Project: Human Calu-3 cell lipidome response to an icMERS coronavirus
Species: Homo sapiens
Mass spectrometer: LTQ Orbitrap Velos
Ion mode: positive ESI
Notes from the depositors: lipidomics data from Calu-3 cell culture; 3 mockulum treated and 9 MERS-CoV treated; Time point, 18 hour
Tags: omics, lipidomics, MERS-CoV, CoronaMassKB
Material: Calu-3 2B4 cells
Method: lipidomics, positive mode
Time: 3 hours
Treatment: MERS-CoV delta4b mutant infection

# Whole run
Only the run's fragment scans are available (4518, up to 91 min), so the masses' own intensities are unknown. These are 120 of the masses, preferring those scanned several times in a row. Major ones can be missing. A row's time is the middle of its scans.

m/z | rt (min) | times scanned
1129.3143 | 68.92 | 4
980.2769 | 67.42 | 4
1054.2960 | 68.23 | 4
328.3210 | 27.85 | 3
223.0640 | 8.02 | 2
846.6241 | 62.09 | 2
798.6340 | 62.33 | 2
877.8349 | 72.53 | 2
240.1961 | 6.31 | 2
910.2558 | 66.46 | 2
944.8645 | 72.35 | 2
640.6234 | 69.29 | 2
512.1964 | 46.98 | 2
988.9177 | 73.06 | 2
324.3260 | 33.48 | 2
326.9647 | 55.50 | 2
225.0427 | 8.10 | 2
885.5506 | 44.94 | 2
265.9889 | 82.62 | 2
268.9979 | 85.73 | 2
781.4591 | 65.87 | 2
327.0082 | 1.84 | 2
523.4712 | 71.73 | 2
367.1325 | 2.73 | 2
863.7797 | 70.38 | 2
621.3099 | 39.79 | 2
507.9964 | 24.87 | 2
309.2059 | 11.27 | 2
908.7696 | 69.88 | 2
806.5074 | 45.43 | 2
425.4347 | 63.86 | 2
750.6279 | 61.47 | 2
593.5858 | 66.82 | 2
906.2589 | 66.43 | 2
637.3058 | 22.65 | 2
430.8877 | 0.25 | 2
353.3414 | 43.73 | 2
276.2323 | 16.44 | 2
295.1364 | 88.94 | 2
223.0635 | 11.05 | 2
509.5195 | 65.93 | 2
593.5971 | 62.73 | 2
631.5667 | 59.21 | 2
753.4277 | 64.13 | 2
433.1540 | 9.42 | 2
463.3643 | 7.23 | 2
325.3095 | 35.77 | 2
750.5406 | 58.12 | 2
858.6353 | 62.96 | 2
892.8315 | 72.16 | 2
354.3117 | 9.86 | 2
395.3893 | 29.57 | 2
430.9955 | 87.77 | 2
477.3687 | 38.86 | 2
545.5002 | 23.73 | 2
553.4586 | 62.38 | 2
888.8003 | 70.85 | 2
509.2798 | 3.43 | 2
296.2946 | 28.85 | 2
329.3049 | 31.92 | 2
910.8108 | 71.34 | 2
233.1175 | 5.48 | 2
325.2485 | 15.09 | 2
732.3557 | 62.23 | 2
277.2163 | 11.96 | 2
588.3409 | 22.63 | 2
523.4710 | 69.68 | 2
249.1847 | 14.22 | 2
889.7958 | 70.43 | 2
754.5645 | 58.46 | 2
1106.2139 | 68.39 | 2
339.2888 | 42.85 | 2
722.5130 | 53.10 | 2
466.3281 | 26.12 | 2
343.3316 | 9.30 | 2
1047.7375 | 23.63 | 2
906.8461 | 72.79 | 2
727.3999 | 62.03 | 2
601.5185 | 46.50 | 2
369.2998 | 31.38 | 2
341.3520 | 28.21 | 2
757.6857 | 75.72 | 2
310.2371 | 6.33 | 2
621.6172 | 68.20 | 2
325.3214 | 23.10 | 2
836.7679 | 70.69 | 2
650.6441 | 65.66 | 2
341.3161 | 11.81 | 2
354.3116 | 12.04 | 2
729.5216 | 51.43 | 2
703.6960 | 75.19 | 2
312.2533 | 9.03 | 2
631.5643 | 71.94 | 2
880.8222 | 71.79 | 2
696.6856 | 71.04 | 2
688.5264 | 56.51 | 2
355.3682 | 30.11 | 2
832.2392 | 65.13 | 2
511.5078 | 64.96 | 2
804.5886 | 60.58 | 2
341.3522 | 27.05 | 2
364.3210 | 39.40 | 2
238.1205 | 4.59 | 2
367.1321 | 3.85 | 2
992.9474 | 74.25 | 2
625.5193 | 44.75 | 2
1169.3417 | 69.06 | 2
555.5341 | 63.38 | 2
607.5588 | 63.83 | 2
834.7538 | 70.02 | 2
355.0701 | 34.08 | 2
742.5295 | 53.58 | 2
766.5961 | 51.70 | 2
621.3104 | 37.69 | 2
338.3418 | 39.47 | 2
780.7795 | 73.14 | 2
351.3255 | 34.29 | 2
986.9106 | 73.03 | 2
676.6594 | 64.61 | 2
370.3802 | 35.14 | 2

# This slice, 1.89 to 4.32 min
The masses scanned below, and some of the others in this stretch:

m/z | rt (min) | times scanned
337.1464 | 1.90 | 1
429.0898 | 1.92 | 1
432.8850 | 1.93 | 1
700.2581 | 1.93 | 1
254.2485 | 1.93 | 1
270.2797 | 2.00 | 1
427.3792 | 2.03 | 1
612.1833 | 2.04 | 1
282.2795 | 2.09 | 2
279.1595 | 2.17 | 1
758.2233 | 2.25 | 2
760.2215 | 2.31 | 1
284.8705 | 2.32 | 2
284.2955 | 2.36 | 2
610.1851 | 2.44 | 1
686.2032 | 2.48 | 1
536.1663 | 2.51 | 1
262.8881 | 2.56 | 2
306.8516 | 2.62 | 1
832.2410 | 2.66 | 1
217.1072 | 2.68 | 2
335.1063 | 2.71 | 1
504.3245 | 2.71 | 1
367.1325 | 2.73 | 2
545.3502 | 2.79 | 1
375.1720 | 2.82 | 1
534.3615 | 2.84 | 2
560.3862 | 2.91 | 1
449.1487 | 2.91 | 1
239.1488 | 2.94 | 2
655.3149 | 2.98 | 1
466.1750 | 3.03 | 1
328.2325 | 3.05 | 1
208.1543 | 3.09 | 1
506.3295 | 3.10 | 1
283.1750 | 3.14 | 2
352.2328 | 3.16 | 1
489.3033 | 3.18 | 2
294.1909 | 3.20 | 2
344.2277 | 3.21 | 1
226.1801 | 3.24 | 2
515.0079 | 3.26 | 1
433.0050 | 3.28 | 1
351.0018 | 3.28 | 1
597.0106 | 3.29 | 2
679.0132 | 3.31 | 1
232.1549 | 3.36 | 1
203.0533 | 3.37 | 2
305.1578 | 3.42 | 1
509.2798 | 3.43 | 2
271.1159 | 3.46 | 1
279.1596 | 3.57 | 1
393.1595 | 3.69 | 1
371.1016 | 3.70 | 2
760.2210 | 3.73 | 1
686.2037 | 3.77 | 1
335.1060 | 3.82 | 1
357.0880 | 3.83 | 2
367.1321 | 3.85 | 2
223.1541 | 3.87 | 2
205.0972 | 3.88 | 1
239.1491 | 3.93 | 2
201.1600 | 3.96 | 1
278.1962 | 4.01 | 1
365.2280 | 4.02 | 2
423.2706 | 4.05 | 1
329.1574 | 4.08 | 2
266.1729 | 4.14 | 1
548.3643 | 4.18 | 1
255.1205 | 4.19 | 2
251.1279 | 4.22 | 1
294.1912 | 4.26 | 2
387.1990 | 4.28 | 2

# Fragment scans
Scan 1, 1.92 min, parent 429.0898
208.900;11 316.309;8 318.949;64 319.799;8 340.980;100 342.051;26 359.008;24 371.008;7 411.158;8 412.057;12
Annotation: Reads as siloxane background ion. This scan alone may not settle the call.

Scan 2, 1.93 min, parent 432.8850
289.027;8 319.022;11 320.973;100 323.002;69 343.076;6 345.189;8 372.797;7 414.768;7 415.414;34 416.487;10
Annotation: Reads as inorganic or metal-containing ion. This scan alone may not settle the call.

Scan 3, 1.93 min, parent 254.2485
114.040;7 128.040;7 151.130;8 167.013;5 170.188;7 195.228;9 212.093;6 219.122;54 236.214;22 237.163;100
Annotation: Best ion formula, uncertain: C16H32NO+. This scan alone may not settle the call. Much of the strong signal is not assigned to this ion.

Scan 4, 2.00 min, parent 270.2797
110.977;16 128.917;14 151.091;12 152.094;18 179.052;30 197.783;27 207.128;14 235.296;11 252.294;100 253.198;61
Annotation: Best ion formula, uncertain: C17H36NO+. This scan alone may not settle the call.

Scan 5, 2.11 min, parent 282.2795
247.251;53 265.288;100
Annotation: Best ion formula, uncertain: C18H36NO+. This scan alone may not settle the call. Much of the strong signal is not assigned to this ion.

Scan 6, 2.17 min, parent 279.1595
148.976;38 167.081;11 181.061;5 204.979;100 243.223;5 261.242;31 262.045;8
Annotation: Best ion formula, uncertain: C16H23O4+. This scan alone may not settle the call. Much of the strong signal is not assigned to this ion.

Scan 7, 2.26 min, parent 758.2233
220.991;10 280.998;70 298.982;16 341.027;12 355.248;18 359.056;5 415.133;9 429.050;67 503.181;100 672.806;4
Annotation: Reads as siloxane background ion. This scan alone may not settle the call.

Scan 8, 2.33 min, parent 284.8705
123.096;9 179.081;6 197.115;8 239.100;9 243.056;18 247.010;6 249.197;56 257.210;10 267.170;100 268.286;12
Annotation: Reads as inorganic or metal-containing ion. This scan alone may not settle the call.

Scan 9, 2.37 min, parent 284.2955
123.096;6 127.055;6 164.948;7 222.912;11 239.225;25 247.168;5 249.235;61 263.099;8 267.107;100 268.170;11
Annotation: Best ion formula, uncertain: C18H38NO+. This scan alone may not settle the call.

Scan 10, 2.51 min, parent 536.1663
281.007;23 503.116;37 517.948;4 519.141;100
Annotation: Reads as siloxane background ion. This scan alone may not settle the call.

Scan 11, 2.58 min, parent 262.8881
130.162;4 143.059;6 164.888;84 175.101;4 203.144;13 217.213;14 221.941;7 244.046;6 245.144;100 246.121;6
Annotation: Reads as inorganic or metal-containing ion. This scan alone may not settle the call.

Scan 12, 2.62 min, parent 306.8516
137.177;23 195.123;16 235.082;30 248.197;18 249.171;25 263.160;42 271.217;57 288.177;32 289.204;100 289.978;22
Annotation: Reads as inorganic or metal-containing ion. This scan alone may not settle the call.

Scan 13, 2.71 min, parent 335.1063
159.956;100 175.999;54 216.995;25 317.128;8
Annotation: Best ion formula, uncertain: C16H19N2O4S+. This scan alone may not settle the call.
Possible structures for C16H18N2O4S [M+H]+ (probability): Penicillin G, CC1(C)SC2C(NC(=O)Cc3ccccc3)C(=O)N2C1C(=O)O 12%; none of these 88%
Peak formulas, by exact mass: 159.956: C3N2O4S+•

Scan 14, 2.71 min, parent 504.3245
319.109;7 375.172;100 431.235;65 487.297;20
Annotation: Best ion formula, uncertain: C29H47NO4P+.
Possible structures for C29H43O4P [M+NH4]+ (probability): CC(C)(C)c1cc2c(c(C(C)(C)C)c1)OP(=O)(O)Oc1c(cc(C(C)(C)C)cc1C(C)(C)C)C2 47%; none of these 53%
Peak formulas, by exact mass: 319.109: C17H20O4P+; 375.172: C21H28O4P+; 431.235: C25H36O4P+; 487.297: C29H44O4P+

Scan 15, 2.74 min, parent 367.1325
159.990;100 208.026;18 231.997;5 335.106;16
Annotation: Composition C17H23N2O5S+; not identified further. This scan alone may not settle the call. Much of the strong signal is not assigned to this ion.

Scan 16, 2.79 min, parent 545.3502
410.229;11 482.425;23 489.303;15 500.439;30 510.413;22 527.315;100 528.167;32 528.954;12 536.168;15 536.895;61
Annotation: Best ion formula, uncertain: C31H50N2O4P+. Another ion of the same compound would help confirm this. Much of the strong signal is not assigned to this ion.

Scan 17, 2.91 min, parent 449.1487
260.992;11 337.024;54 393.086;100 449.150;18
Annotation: Best ion formula, uncertain: C19H31O8P2+. This scan alone may not settle the call.
Possible structures for C19H30O8P2 [M+H]+ (probability): CC(C)(C)c1ccc(OP2(=O)OCC3(COP(=O)(O)OC3)CO2)c(C(C)(C)C)c1 32%; none of these 68%
Peak formulas, by exact mass: 260.992: C5H11O8P2+; 337.024: C11H15O8P2+; 393.086: C15H23O8P2+; 449.150: C19H31O8P2+ (precursor)

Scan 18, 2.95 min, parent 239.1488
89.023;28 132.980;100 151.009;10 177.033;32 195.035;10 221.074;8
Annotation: Composition C10H23O6+; not identified further. This scan alone may not settle the call. Much of the strong signal is not assigned to this ion.

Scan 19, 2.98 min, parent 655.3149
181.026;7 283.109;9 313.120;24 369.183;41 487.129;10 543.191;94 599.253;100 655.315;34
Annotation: Losses from the precursor: C4H8 to 599.253. Tentative formulas, best first: C33H53O9P2+ 0.27.

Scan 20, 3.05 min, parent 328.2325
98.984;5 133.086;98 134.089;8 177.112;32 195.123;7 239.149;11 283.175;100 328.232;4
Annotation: C14H34NO7+; most likely C14H30O7 as [M+NH4]+. No structure assigned. Likely class: Organooxygen compounds.
Possible structures for C14H30O7 [M+NH4]+ (probability): CCOCCOCCOCCOCCOCCOCCO 47%; none of these 53%
Peak formulas, by exact mass: 133.086: C6H13O3+; 177.112: C8H17O4+; 195.123: C8H19O5+; 239.149: C10H23O6+; 283.175: C12H27O7+; 328.232: C14H34NO7+ (precursor)

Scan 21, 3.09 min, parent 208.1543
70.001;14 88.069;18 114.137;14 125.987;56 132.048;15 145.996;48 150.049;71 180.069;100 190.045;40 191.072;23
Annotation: Best ion formula, uncertain: C9H22NO4+. This scan alone may not settle the call. Much of the strong signal is not assigned to this ion.

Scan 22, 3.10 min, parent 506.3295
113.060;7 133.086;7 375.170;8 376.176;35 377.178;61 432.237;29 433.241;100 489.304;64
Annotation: Losses from the precursor: NH3 to 489.304. By mass alone: 133.086 C6H13O3+, 113.060 C6H9O2+. Tentative formulas, best first: C23H49NNaO9+ 0.15.

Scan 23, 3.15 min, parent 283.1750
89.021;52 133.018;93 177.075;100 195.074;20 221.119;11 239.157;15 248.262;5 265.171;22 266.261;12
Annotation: Best ion formula, uncertain: C12H27O7+. This scan alone may not settle the call. Much of the strong signal is not assigned to this ion.

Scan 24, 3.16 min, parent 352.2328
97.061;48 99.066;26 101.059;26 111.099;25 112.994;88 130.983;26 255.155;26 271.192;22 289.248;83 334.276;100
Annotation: Composition C16H34NO7+; not identified further. This scan alone may not settle the call. Much of the strong signal is not assigned to this ion.

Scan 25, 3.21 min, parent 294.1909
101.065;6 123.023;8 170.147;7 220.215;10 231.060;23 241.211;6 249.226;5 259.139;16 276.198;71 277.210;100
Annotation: Best ion formula, uncertain: C13H28NO6+. This scan alone may not settle the call. Much of the strong signal is not assigned to this ion.

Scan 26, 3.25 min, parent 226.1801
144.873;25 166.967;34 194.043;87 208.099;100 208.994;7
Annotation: Best ion formula, uncertain: C13H24NO2+. This scan alone may not settle the call. Much of the strong signal is not assigned to this ion.

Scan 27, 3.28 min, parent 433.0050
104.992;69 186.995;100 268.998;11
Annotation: Reads as salt cluster ion (C10H15O10Na6+).

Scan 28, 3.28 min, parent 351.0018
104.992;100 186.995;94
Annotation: Reads as salt cluster ion (C8H12O8Na5+).

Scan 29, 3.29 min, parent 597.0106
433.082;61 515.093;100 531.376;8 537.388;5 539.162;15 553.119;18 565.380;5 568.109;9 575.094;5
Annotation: Reads as salt cluster ion (C14H21O14Na8+). This scan alone may not settle the call.

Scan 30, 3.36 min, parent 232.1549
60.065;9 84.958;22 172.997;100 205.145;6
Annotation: Best ion formula, uncertain: C11H22NO4+. This scan alone may not settle the call. Much of the strong signal is not assigned to this ion.

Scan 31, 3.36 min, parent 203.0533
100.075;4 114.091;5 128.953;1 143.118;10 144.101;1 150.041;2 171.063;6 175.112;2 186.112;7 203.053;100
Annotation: No confident match or formula.

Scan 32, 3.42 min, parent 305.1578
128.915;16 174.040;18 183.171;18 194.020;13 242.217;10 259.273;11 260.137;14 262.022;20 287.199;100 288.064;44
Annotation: Best ion formula, uncertain: C12H26NaO7+. Another ion of the same compound would help confirm this. Much of the strong signal is not assigned to this ion.

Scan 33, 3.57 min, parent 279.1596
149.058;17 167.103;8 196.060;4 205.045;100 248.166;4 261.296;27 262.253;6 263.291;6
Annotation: Best ion formula, uncertain: C16H23O4+. This scan alone may not settle the call. Much of the strong signal is not assigned to this ion.

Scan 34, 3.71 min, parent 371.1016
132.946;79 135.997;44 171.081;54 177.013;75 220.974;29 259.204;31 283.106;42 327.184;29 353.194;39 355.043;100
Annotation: Reads as siloxane background ion. This scan alone may not settle the call.

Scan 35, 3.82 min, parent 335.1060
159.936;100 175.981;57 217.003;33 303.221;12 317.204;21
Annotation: Composition C16H19N2O4S+; not identified further. This scan alone may not settle the call.

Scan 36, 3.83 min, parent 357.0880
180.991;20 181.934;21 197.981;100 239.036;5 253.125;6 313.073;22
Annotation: Composition C16H18N2NaO4S+; not identified further. This scan alone may not settle the call.

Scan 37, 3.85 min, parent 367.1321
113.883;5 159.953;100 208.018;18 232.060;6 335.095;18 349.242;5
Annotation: Composition C17H23N2O5S+; not identified further. This scan alone may not settle the call. Much of the strong signal is not assigned to this ion.

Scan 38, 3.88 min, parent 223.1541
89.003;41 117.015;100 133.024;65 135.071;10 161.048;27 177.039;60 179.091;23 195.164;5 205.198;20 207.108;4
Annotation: Composition C10H23O5+; not identified further. This scan alone may not settle the call. Much of the strong signal is not assigned to this ion.

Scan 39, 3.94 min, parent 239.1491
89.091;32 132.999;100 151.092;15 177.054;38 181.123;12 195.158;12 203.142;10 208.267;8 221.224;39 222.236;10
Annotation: Composition C10H23O6+; not identified further. This scan alone may not settle the call. Much of the strong signal is not assigned to this ion.

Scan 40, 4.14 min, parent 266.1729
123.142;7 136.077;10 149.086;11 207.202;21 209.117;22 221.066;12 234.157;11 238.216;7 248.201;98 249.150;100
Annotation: Best ion formula, uncertain: C13H25NNaO3+. Another ion of the same compound would help confirm this. Much of the strong signal is not assigned to this ion.

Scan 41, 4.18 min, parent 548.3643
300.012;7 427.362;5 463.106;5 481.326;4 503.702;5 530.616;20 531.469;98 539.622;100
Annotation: Best ion formula, uncertain: C24H54NO12+. This scan alone may not settle the call. Much of the strong signal is not assigned to this ion.

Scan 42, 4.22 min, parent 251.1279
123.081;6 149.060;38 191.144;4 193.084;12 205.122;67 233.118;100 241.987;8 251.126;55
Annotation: Losses from the precursor: H2O to 233.118, CH2O2 to 205.122. Tentative formulas, best first: C14H19O4+ 0.96. The first would be C14H18O4 as [M+H]+. Assuming C14H19O4+: fragment formulas: 233.118 C14H17O3+, 205.122 C13H17O2+, 149.060 C9H9O2+, 123.081 C8H11O+. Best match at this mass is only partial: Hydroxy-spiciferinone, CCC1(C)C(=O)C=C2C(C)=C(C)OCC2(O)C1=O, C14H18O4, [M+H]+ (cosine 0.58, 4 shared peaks).

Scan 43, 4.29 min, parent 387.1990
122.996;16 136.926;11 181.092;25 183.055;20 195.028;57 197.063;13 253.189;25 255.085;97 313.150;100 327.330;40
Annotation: Best ion formula, uncertain: C17H32NaO8+. This scan alone may not settle the call. Much of the strong signal is not assigned to this ion.

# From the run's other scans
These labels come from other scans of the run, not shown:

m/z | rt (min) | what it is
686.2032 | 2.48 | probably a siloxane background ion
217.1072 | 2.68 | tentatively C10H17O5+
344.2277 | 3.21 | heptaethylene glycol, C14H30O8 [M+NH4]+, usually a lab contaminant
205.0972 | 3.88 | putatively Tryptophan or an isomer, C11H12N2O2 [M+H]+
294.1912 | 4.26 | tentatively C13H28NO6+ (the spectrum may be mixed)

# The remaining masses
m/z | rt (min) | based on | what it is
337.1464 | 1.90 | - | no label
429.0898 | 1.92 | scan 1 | probably a siloxane background ion
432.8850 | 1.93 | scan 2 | probably an inorganic or metal-containing ion
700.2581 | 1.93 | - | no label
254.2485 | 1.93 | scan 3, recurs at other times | tentatively C16H32NO+ (the spectrum may be mixed) (perhaps background, or a peak's tail)
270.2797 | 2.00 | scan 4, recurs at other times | tentatively C17H36NO+ (perhaps background, or a peak's tail)
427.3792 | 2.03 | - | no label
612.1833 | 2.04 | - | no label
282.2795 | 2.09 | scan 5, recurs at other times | tentatively C18H36NO+ (the spectrum may be mixed) (perhaps background, or a peak's tail)
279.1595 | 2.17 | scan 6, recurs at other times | tentatively C16H23O4+ (the spectrum may be mixed) (perhaps background, or a peak's tail)
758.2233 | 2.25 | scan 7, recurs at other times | probably a siloxane background ion (perhaps background, or a peak's tail)
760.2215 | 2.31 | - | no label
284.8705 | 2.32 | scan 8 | probably an inorganic or metal-containing ion
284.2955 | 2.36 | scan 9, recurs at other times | tentatively C18H38NO+ (perhaps background, or a peak's tail)
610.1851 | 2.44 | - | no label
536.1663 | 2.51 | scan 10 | probably a siloxane background ion
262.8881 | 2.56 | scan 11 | probably an inorganic or metal-containing ion
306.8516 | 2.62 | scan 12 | probably an inorganic or metal-containing ion
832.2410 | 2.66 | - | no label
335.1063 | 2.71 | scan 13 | tentatively C16H19N2O4S+
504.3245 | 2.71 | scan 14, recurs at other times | tentatively C29H47NO4P+ (perhaps background, or a peak's tail)
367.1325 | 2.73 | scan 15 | probably C17H23N2O5S+ (the spectrum may be mixed)
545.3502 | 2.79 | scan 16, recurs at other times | tentatively C31H50N2O4P+ (the spectrum may be mixed) (perhaps background, or a peak's tail)
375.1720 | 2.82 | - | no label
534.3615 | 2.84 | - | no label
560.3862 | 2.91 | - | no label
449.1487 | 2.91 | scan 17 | tentatively C19H31O8P2+
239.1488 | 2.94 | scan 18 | probably C10H23O6+ (the spectrum may be mixed)
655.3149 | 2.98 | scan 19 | no label
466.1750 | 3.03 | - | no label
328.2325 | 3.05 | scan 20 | probably C14H30O7 [M+NH4]+
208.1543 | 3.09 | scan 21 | tentatively C9H22NO4+ (the spectrum may be mixed)
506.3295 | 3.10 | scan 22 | no label
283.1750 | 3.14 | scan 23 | tentatively C12H27O7+ (the spectrum may be mixed)
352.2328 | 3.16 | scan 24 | probably C16H34NO7+ (the spectrum may be mixed)
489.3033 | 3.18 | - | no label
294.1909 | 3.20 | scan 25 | tentatively C13H28NO6+ (the spectrum may be mixed)
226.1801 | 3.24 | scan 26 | tentatively C13H24NO2+ (the spectrum may be mixed)
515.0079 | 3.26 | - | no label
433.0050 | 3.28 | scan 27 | probably a salt cluster ion
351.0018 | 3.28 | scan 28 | probably a salt cluster ion
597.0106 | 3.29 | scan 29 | probably a salt cluster ion
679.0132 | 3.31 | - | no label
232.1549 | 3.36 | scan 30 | tentatively C11H22NO4+ (the spectrum may be mixed)
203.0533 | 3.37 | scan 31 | no label
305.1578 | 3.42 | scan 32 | tentatively C12H26NaO7+ (the spectrum may be mixed)
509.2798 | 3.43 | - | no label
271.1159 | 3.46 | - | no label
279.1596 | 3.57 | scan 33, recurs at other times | tentatively C16H23O4+ (the spectrum may be mixed) (perhaps background, or a peak's tail)
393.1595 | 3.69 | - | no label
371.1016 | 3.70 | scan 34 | probably a siloxane background ion
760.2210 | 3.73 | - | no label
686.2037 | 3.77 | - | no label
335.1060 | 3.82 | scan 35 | probably C16H19N2O4S+
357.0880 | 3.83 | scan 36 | probably C16H18N2NaO4S+
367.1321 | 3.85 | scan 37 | probably C17H23N2O5S+ (the spectrum may be mixed)
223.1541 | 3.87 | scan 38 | probably C10H23O5+ (the spectrum may be mixed)
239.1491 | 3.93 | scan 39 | probably C10H23O6+ (the spectrum may be mixed)
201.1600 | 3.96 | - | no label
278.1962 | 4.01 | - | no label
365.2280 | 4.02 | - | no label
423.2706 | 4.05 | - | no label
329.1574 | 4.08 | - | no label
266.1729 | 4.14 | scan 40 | tentatively C13H25NNaO3+ (the spectrum may be mixed)
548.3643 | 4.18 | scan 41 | tentatively C24H54NO12+ (the spectrum may be mixed)
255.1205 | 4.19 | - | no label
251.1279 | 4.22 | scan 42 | no label
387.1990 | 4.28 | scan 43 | tentatively C17H32NaO8+ (the spectrum may be mixed)